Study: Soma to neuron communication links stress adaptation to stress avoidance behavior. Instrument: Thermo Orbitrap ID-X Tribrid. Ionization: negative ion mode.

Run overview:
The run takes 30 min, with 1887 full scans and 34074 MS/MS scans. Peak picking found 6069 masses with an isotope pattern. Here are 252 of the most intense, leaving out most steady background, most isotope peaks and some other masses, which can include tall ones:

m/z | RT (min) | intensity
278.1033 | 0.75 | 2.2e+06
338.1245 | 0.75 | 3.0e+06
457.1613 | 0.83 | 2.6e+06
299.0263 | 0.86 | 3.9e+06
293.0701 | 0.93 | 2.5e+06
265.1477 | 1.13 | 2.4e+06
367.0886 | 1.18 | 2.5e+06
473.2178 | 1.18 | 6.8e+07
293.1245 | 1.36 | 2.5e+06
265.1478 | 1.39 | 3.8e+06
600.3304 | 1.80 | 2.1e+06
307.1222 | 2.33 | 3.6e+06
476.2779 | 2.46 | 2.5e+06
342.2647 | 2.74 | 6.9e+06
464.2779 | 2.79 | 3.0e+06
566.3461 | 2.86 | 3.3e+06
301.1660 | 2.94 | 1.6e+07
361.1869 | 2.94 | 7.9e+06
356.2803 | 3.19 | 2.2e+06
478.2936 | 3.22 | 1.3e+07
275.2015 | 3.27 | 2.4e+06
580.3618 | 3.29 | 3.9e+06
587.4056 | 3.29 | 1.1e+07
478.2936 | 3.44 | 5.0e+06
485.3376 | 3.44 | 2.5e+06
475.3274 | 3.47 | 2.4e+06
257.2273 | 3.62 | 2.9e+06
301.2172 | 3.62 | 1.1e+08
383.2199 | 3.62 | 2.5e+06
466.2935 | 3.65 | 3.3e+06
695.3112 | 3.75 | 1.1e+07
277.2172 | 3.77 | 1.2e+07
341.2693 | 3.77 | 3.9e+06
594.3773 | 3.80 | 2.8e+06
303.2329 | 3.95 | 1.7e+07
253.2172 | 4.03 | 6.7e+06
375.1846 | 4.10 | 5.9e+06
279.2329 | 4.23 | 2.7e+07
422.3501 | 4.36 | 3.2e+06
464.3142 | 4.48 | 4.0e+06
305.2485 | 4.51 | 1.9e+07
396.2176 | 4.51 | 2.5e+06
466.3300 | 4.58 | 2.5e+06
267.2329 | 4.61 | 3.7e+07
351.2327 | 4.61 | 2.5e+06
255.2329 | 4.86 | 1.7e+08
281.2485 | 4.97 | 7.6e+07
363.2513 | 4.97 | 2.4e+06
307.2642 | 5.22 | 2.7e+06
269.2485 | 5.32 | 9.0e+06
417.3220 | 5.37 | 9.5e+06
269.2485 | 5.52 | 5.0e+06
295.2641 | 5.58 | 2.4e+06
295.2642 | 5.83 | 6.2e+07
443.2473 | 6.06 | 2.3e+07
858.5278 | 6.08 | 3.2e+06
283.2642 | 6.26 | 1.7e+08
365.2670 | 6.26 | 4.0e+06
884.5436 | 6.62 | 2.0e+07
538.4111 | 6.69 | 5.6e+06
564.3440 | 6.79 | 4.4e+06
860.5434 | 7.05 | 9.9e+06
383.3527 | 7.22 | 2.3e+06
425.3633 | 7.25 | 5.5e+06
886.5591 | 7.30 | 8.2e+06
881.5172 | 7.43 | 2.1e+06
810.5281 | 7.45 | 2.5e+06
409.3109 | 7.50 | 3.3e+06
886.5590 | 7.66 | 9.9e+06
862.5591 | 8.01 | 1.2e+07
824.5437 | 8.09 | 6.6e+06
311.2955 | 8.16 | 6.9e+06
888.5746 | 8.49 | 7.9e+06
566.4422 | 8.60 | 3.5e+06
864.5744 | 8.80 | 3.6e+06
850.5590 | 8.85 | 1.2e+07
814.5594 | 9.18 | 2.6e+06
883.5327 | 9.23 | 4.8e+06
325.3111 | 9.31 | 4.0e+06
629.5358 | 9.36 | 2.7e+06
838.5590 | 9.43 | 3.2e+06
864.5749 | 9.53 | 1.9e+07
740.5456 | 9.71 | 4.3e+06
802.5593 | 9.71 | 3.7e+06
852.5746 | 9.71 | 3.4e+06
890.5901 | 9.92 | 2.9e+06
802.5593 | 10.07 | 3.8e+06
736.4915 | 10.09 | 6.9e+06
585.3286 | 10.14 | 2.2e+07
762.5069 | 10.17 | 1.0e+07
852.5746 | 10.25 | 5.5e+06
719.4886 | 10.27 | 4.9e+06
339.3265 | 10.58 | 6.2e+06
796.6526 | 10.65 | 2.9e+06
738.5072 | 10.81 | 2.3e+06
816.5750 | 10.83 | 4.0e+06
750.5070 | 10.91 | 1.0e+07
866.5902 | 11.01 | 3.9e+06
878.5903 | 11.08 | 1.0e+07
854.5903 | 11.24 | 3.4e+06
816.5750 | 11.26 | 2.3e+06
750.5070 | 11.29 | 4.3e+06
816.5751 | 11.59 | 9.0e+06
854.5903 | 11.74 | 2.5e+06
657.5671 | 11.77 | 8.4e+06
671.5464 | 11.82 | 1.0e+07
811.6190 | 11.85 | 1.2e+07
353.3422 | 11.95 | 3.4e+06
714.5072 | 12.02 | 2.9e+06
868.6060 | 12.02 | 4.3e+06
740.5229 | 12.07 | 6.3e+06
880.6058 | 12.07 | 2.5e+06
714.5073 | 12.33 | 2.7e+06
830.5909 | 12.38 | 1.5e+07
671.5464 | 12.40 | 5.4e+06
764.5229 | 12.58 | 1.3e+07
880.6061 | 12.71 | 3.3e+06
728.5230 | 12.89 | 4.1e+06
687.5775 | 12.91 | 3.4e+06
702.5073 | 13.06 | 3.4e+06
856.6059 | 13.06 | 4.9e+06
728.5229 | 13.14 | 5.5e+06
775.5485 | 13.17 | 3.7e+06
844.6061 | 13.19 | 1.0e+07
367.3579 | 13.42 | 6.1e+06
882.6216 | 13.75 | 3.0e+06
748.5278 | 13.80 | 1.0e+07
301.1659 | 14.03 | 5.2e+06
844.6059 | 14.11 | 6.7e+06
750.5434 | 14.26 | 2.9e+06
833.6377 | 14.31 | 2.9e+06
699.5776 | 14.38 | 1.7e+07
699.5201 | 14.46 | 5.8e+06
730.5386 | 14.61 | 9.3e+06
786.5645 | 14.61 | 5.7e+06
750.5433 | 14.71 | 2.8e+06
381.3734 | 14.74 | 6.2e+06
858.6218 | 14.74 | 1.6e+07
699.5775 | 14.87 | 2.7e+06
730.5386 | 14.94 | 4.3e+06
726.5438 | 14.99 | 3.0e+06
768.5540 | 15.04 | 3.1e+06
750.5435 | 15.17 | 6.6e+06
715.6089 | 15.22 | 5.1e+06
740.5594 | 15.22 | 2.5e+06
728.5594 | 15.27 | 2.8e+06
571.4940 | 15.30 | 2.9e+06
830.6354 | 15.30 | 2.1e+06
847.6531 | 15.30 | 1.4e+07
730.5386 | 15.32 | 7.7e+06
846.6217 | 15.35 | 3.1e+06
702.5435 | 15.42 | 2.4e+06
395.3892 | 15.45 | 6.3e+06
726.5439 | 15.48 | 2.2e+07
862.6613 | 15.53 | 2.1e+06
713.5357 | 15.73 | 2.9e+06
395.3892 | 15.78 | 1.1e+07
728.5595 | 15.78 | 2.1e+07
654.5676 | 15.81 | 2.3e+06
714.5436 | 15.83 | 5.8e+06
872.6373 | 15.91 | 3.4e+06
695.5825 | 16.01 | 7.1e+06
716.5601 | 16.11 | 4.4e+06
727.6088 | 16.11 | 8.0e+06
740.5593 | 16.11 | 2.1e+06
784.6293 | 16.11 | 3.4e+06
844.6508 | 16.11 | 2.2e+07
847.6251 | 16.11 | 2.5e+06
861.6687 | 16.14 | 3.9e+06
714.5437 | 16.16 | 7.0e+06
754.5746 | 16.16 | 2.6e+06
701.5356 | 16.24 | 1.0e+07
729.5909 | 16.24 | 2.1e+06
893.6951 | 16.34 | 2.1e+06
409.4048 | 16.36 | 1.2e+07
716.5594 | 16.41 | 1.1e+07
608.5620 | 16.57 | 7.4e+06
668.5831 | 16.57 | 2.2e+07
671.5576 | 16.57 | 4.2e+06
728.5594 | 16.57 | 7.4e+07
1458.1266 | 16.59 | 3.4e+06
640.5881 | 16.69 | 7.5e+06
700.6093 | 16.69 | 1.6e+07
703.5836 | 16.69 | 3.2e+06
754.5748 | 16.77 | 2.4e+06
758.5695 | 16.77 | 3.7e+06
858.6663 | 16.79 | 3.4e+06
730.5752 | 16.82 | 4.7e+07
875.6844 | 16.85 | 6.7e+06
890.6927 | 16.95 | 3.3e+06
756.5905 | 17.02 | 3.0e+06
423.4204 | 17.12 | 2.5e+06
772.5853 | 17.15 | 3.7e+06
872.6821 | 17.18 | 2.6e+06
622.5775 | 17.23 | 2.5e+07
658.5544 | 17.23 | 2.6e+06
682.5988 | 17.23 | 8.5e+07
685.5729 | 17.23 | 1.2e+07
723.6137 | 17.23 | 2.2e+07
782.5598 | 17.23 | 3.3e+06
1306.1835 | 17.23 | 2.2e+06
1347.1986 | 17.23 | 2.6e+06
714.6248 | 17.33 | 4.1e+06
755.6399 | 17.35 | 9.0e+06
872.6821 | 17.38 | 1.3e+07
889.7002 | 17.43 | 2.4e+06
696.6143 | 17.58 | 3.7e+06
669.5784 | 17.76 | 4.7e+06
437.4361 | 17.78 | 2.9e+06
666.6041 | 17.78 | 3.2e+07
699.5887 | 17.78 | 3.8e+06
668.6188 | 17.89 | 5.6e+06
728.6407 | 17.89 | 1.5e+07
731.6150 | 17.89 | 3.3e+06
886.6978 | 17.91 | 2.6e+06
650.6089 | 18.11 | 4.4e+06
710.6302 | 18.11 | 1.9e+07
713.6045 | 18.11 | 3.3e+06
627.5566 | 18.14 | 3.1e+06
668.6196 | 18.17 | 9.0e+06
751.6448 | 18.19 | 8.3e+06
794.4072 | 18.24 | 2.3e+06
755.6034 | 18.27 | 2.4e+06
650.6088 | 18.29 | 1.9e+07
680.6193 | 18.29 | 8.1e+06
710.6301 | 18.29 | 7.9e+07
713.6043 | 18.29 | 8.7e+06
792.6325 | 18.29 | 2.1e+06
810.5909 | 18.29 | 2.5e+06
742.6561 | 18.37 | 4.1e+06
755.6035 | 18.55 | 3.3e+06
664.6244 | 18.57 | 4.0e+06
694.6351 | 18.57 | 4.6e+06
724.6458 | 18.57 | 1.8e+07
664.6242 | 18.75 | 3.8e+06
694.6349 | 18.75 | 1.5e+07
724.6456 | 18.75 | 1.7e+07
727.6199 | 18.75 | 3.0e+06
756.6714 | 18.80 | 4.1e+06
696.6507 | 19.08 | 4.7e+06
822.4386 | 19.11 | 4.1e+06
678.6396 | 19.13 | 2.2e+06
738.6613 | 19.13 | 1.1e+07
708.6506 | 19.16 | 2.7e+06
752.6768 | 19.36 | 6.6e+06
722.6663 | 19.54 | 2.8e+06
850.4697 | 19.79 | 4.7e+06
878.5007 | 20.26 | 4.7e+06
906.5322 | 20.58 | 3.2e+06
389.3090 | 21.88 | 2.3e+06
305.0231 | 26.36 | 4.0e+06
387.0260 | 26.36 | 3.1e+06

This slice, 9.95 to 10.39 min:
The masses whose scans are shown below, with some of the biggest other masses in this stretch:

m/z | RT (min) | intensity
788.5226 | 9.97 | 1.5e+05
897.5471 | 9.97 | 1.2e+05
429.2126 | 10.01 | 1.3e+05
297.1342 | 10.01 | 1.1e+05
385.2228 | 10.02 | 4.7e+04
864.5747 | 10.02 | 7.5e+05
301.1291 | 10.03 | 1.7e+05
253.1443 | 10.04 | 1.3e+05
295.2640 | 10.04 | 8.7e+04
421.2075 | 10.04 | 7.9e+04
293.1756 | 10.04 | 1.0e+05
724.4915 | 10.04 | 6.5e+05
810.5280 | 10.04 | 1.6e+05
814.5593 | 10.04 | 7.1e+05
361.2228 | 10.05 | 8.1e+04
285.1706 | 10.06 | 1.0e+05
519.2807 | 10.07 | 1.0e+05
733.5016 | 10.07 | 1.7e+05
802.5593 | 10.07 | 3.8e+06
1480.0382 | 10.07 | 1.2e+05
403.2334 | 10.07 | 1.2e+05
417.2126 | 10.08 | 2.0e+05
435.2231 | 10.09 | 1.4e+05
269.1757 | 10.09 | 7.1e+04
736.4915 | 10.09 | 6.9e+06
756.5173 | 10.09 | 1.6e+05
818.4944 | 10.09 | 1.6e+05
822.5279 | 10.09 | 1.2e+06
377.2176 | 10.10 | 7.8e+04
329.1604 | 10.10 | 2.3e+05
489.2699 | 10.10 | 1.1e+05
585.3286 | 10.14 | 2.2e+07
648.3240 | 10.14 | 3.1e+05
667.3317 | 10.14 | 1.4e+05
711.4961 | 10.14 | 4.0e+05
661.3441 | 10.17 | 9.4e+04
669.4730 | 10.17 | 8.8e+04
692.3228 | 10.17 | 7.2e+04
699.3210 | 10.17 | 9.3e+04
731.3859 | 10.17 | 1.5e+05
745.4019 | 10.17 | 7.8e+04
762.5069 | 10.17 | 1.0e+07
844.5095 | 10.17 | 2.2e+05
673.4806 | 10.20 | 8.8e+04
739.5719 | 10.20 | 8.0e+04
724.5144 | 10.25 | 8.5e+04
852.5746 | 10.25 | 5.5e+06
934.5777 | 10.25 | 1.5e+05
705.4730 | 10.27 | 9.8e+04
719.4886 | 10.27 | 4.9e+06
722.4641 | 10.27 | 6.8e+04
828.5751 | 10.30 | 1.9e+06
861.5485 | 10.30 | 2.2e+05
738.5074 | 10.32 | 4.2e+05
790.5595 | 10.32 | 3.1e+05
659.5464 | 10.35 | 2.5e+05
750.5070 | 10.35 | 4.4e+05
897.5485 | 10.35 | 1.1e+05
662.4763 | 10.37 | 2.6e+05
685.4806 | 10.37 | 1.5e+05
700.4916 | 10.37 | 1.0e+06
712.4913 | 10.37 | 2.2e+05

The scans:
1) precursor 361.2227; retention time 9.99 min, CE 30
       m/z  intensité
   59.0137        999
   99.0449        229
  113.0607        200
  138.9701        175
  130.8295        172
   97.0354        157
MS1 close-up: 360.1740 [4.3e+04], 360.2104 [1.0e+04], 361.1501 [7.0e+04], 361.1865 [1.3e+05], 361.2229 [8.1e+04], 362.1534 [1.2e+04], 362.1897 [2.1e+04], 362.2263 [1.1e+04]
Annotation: Composition C18H33O7-; not identified further. (p = 0.97).
Peak assignments:
- 113.0607 C6H9O2-
- 99.0449 C5H7O2-
- 59.0137 C2H3O2-

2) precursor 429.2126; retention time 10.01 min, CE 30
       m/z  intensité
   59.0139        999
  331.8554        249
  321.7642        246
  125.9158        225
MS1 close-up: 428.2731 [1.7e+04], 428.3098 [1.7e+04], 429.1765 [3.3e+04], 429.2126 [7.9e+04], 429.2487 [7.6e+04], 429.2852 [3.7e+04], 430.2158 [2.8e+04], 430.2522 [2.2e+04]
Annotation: Composition C21H33O9-; not identified further. A better scan would help confirm this. (p = 0.97) The spectrum may be mixed.
Peak assignments:
- 59.0139 C2H3O2-

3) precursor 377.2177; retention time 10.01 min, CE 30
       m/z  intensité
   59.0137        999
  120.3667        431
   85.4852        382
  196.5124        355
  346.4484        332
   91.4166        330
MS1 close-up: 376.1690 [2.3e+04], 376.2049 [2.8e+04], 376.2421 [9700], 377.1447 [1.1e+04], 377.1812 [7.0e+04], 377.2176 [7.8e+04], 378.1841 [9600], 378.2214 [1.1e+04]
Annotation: Composition C18H33O8-; not identified further. A better scan would help confirm this. Much of the strong signal is not assigned to this ion. The spectrum may be mixed.

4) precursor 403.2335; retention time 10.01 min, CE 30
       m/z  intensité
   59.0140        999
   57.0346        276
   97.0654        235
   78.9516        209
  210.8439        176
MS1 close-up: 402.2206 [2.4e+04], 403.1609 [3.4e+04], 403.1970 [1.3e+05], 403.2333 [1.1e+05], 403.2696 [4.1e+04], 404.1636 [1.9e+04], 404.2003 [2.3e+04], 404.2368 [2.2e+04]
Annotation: Composition C20H35O8-; not identified further. (p = 0.94).
Peak assignments:
- 97.0654 C6H9O-
- 59.0140 C2H3O2-
- 57.0346 C3H5O-

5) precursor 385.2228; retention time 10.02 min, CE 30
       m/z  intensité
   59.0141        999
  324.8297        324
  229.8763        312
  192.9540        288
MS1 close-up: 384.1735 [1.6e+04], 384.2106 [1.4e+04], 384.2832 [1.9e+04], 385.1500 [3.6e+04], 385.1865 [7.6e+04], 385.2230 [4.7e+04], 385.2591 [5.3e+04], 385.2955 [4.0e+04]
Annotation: Best ion formula, uncertain: C20H33O7-. (p = 0.85) The spectrum may be mixed.
Peak assignments:
- 59.0141 C2H3O2-

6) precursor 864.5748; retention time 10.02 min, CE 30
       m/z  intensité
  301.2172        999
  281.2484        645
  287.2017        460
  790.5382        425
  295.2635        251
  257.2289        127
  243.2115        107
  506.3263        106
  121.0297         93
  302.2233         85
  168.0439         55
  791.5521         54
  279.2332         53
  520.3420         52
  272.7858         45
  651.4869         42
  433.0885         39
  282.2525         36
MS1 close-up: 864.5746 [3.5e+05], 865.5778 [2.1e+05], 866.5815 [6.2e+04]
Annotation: Level 3: PC 38:6 | C46H80NO8P | [M+CH3COO]-. Only the total of carbons and double bonds is known.
Peak assignments:
- 790.5382 C45H77NO8P-
- 520.3420 C26H51NO7P-
- 506.3263 C25H49NO7P-
- 301.2172 C20H29O2-
- 295.2635 C19H35O2-
- 287.2017 C19H27O2-
- 281.2484 C18H33O2-
- 279.2332 C18H31O2-
- 243.2115 C18H27-
- 168.0439 C4H11NO4P-
- 121.0297 C7H5O2-

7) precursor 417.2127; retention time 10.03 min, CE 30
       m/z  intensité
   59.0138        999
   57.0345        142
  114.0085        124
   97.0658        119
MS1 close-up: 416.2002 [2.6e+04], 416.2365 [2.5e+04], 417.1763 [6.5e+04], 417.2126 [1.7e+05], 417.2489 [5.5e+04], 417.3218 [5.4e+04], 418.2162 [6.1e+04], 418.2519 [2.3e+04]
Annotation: Composition C20H33O9-; not identified further. A better scan would help confirm this. (p = 0.94) The spectrum may be mixed.
Peak assignments:
- 97.0658 C6H9O-
- 59.0138 C2H3O2-
- 57.0345 C3H5O-

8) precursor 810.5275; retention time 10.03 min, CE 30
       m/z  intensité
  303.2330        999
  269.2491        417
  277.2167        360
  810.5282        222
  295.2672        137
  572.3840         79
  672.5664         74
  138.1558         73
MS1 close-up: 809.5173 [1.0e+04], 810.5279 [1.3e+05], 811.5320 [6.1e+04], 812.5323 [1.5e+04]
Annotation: Best ion formula, uncertain: C44H77NO10P-.
Peak assignments:
- 810.5282 C44H77NO10P- precursor
- 303.2330 C20H31O2-
- 277.2167 C18H29O2-
- 269.2491 C17H33O2-

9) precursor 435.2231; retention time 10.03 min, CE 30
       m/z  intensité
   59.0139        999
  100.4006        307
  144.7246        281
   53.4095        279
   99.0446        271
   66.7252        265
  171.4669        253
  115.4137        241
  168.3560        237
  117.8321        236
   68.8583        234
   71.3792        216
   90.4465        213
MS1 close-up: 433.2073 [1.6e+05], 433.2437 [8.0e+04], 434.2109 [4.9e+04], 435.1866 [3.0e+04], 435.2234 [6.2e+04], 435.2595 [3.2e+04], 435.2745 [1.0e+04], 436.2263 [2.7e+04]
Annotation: Best ion formula, uncertain: C20H35O10-. A better scan would help confirm this. Much of the strong signal is not assigned to this ion. The spectrum may be mixed.

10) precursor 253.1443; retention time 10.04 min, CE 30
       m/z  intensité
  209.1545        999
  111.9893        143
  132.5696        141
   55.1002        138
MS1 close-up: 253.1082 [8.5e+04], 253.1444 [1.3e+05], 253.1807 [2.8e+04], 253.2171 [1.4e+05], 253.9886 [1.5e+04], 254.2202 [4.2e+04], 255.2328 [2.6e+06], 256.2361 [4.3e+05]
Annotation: Likely formula C14H22O4 ([M-H]-, ion C14H21O4-). A better scan would help confirm this. (p = 0.73) The spectrum may be mixed.
Possible structures for C14H22O4 [M-H]- (probability):
- C=C1C(=O)OC(CCCCCCCC)C1C(=O)O 23%
- 4-methyl-2-octyl-5-oxo-2H-furan-3-carboxylic acid, CCCCCCCCC1OC(=O)C(C)=C1C(=O)O 3%
- something else 74%
Peak assignments:
- 209.1545 C13H21O2-

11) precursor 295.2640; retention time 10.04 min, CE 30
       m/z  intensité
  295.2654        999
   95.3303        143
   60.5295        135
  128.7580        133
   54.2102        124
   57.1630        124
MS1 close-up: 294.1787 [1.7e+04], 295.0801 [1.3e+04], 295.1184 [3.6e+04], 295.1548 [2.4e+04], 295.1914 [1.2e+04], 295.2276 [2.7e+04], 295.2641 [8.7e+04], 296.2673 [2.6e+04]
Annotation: Best ion formula, uncertain: C19H35O2-. A better scan would help confirm this. The spectrum may be mixed.

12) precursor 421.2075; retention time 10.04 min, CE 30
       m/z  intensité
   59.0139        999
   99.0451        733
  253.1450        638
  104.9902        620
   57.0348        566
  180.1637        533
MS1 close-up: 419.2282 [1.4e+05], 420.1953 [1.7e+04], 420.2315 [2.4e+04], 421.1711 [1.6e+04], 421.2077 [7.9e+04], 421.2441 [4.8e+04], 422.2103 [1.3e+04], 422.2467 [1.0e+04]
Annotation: Best ion formula, uncertain: C19H33O10-. A better scan would help confirm this. (p = 0.88).
Peak assignments:
- 253.1450 C14H21O4-
- 99.0451 C5H7O2-
- 59.0139 C2H3O2-
- 57.0348 C3H5O-

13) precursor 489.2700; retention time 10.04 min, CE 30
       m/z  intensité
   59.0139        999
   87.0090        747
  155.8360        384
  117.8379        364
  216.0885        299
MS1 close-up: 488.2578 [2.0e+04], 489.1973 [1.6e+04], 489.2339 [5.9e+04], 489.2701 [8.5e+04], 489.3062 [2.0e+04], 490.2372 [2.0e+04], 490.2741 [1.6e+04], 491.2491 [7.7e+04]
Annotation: Best ion formula, uncertain: C24H41O10-. This ion alone may not settle the call. (p = 0.74) The spectrum may be mixed.
Peak assignments:
- 87.0090 C3H3O3-
- 59.0139 C2H3O2-

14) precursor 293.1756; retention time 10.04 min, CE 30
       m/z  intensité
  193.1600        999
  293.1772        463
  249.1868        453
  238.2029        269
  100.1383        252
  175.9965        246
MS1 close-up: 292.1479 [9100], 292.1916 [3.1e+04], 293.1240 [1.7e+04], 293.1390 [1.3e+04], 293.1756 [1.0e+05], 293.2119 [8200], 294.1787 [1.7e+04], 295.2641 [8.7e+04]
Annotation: Likely formula C17H26O4 ([M-H]-, ion C17H25O4-). (p = 0.75).
Peak assignments:
- 293.1772 C17H25O4- precursor
- 249.1868 C16H25O2-
- 193.1600 C13H21O-

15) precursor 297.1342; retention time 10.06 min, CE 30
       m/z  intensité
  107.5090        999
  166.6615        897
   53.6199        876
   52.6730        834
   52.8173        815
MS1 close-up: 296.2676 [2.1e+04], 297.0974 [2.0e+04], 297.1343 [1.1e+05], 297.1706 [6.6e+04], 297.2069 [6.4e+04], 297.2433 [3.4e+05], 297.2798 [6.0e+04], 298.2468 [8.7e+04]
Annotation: Best ion formula, uncertain: C15H21O6-. A better scan would help confirm this. The spectrum may be mixed.

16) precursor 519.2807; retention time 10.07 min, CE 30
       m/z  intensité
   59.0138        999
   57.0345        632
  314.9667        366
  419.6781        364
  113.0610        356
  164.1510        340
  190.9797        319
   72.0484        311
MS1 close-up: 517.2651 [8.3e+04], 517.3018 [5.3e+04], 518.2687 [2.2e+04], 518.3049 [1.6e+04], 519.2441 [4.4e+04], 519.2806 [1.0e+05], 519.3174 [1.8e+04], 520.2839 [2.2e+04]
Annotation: Best ion formula, uncertain: C25H43O11-. A better scan would help confirm this. (p = 0.77).
Peak assignments:
- 113.0610 C6H9O2-
- 59.0138 C2H3O2-
- 57.0345 C3H5O-

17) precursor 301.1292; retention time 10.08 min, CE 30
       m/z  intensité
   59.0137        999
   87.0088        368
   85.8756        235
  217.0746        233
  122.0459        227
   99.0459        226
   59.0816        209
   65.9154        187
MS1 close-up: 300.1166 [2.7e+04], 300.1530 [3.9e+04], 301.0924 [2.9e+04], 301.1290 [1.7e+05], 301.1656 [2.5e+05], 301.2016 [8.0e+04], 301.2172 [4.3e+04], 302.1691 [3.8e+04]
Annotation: Composition C14H21O7-; not identified further. A better scan would help confirm this. (p = 0.90) The spectrum may be mixed.
Peak assignments:
- 99.0459 C5H7O2-
- 87.0088 C3H3O3-
- 59.0137 C2H3O2-

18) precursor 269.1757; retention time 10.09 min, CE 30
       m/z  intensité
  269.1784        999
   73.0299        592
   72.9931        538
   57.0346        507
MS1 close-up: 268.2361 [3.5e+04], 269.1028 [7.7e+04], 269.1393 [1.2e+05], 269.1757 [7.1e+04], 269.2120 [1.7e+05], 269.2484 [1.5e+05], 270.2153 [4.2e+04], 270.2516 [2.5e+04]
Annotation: Likely formula C15H26O4 ([M-H]-, ion C15H25O4-). (p = 0.73) The spectrum may be mixed.
Peak assignments:
- 269.1784 C15H25O4- precursor
- 73.0299 C3H5O2-
- 72.9931 C2HO3-
- 57.0346 C3H5O-

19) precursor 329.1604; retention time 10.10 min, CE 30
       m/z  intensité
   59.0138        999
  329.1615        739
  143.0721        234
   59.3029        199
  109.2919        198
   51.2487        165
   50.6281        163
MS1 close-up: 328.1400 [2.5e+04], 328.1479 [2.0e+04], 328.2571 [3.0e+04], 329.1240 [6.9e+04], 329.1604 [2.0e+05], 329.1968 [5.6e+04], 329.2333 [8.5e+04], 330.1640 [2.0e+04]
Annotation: Best ion formula, uncertain: C16H25O7-. A better scan would help confirm this. (p = 0.89) The spectrum may be mixed.
Peak assignments:
- 329.1615 C16H25O7- precursor
- 143.0721 C7H11O3-
- 59.0138 C2H3O2-

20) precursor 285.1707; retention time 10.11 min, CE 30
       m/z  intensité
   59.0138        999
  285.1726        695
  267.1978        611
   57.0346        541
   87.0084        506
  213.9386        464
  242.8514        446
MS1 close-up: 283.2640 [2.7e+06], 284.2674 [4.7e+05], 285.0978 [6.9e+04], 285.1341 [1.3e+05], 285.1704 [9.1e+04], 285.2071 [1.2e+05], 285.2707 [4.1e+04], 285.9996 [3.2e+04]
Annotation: Best ion formula, uncertain: C15H25O5-. (p = 0.58) The spectrum may be mixed.
Peak assignments:
- 285.1726 C15H25O5- precursor
- 87.0084 C3H3O3-
- 59.0138 C2H3O2-
- 57.0346 C3H5O-

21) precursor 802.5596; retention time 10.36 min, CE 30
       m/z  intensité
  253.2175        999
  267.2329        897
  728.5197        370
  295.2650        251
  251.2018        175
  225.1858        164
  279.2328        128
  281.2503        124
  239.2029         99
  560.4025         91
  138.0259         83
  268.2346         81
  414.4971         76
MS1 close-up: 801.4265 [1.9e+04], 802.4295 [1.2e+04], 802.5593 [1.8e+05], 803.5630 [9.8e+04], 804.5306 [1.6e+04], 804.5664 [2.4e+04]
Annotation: [M+CH3COO]- of PC 16:1_17:1, C41H78NO8P (rule-based lipid annotation).
Peak assignments:
- 295.2650 C19H35O2-
- 279.2328 C18H31O2-
- 267.2329 C17H31O2-
- 253.2175 C16H29O2-
- 251.2018 C16H27O2-
- 225.1858 C14H25O2-

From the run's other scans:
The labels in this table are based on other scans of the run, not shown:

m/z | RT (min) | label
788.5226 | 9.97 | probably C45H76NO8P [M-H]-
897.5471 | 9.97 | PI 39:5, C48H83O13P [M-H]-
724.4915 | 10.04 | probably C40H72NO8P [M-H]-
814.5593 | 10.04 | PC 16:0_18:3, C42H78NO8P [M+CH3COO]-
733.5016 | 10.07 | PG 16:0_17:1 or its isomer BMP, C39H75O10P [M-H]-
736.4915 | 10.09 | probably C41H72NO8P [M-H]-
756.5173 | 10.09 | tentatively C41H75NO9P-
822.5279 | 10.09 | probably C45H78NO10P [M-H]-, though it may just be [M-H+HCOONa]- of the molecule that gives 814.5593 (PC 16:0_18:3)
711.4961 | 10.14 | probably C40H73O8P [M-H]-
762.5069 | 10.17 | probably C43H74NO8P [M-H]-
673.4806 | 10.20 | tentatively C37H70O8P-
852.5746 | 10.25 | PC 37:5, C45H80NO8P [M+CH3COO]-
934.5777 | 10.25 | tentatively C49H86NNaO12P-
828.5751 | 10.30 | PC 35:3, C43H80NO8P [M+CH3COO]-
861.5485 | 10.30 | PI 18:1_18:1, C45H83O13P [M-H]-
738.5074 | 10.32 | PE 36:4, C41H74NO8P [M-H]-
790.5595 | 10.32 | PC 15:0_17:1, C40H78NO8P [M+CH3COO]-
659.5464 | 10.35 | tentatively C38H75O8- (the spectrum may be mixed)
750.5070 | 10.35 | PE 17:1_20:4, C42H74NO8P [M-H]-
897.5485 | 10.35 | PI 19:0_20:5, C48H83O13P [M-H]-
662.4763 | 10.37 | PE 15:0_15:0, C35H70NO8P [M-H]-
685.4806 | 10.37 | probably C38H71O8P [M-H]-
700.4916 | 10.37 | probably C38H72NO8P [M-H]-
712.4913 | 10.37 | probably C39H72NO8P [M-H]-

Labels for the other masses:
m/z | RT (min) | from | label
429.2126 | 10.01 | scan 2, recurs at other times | probably C21H33O9- (the spectrum may be mixed) (perhaps background, or a peak's tail)
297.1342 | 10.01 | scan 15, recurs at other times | tentatively C15H21O6- (the spectrum may be mixed) (perhaps background, or a peak's tail)
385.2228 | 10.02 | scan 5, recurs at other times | tentatively C20H33O7- (the spectrum may be mixed) (perhaps background, or a peak's tail)
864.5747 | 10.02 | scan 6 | PC 38:6, C46H80NO8P [M+CH3COO]-
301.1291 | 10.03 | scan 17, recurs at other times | probably C14H21O7- (the spectrum may be mixed) (perhaps background, or a peak's tail)
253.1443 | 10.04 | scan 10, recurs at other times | probably C14H22O4 [M-H]- (the spectrum may be mixed) (perhaps background, or a peak's tail)
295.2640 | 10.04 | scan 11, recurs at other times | tentatively C19H35O2- (the spectrum may be mixed) (perhaps background, or a peak's tail)
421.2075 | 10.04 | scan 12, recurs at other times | tentatively C19H33O10- (perhaps background, or a peak's tail)
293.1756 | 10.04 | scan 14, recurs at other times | probably C17H26O4 [M-H]- (perhaps background, or a peak's tail)
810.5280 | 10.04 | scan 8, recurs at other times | tentatively C44H77NO10P- (perhaps background, or a peak's tail)
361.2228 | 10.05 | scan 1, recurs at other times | C18H33O7- (perhaps background, or a peak's tail)
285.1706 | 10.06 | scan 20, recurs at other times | tentatively C15H25O5- (the spectrum may be mixed) (perhaps background, or a peak's tail)
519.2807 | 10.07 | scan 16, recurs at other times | tentatively C25H43O11- (perhaps background, or a peak's tail)
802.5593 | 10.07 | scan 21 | PC 16:1_17:1, C41H78NO8P [M+CH3COO]-
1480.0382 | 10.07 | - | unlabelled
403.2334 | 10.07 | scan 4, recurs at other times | C20H35O8- (perhaps background, or a peak's tail)
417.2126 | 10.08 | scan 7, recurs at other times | probably C20H33O9- (the spectrum may be mixed) (perhaps background, or a peak's tail)
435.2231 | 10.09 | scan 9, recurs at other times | tentatively C20H35O10- (the spectrum may be mixed) (perhaps background, or a peak's tail)
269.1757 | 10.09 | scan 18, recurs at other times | probably C15H26O4 [M-H]- (the spectrum may be mixed) (perhaps background, or a peak's tail)
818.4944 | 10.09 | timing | probably [M-H+CH3COONa]- of the molecule that gives 736.4915 (C41H72NO8P)
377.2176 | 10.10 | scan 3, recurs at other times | probably C18H33O8- (the spectrum may be mixed) (perhaps background, or a peak's tail)
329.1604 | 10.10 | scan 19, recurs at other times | tentatively C16H25O7- (the spectrum may be mixed) (perhaps background, or a peak's tail)
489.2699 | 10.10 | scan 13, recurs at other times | tentatively C24H41O10- (the spectrum may be mixed) (perhaps background, or a peak's tail)
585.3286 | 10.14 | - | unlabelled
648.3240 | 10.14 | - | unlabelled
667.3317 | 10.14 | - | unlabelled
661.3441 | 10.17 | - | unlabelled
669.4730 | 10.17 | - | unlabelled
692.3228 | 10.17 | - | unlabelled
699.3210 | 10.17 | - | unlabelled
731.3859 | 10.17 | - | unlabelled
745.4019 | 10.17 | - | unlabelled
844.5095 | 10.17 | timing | probably [M-H+CH3COONa]- of the molecule that gives 762.5069 (C43H74NO8P)
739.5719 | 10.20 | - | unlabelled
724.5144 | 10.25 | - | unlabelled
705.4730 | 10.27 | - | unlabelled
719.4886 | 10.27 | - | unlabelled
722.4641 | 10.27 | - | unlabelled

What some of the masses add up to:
- At 10.09 min, 2 masses probably come from one molecule, C41H72NO8P: 736.4915 [M-H]- and 818.4944 [M-H+CH3COONa]-.
- At 10.17 min, 2 masses probably come from one molecule, C43H74NO8P: 762.5069 [M-H]- and 844.5095 [M-H+CH3COONa]-.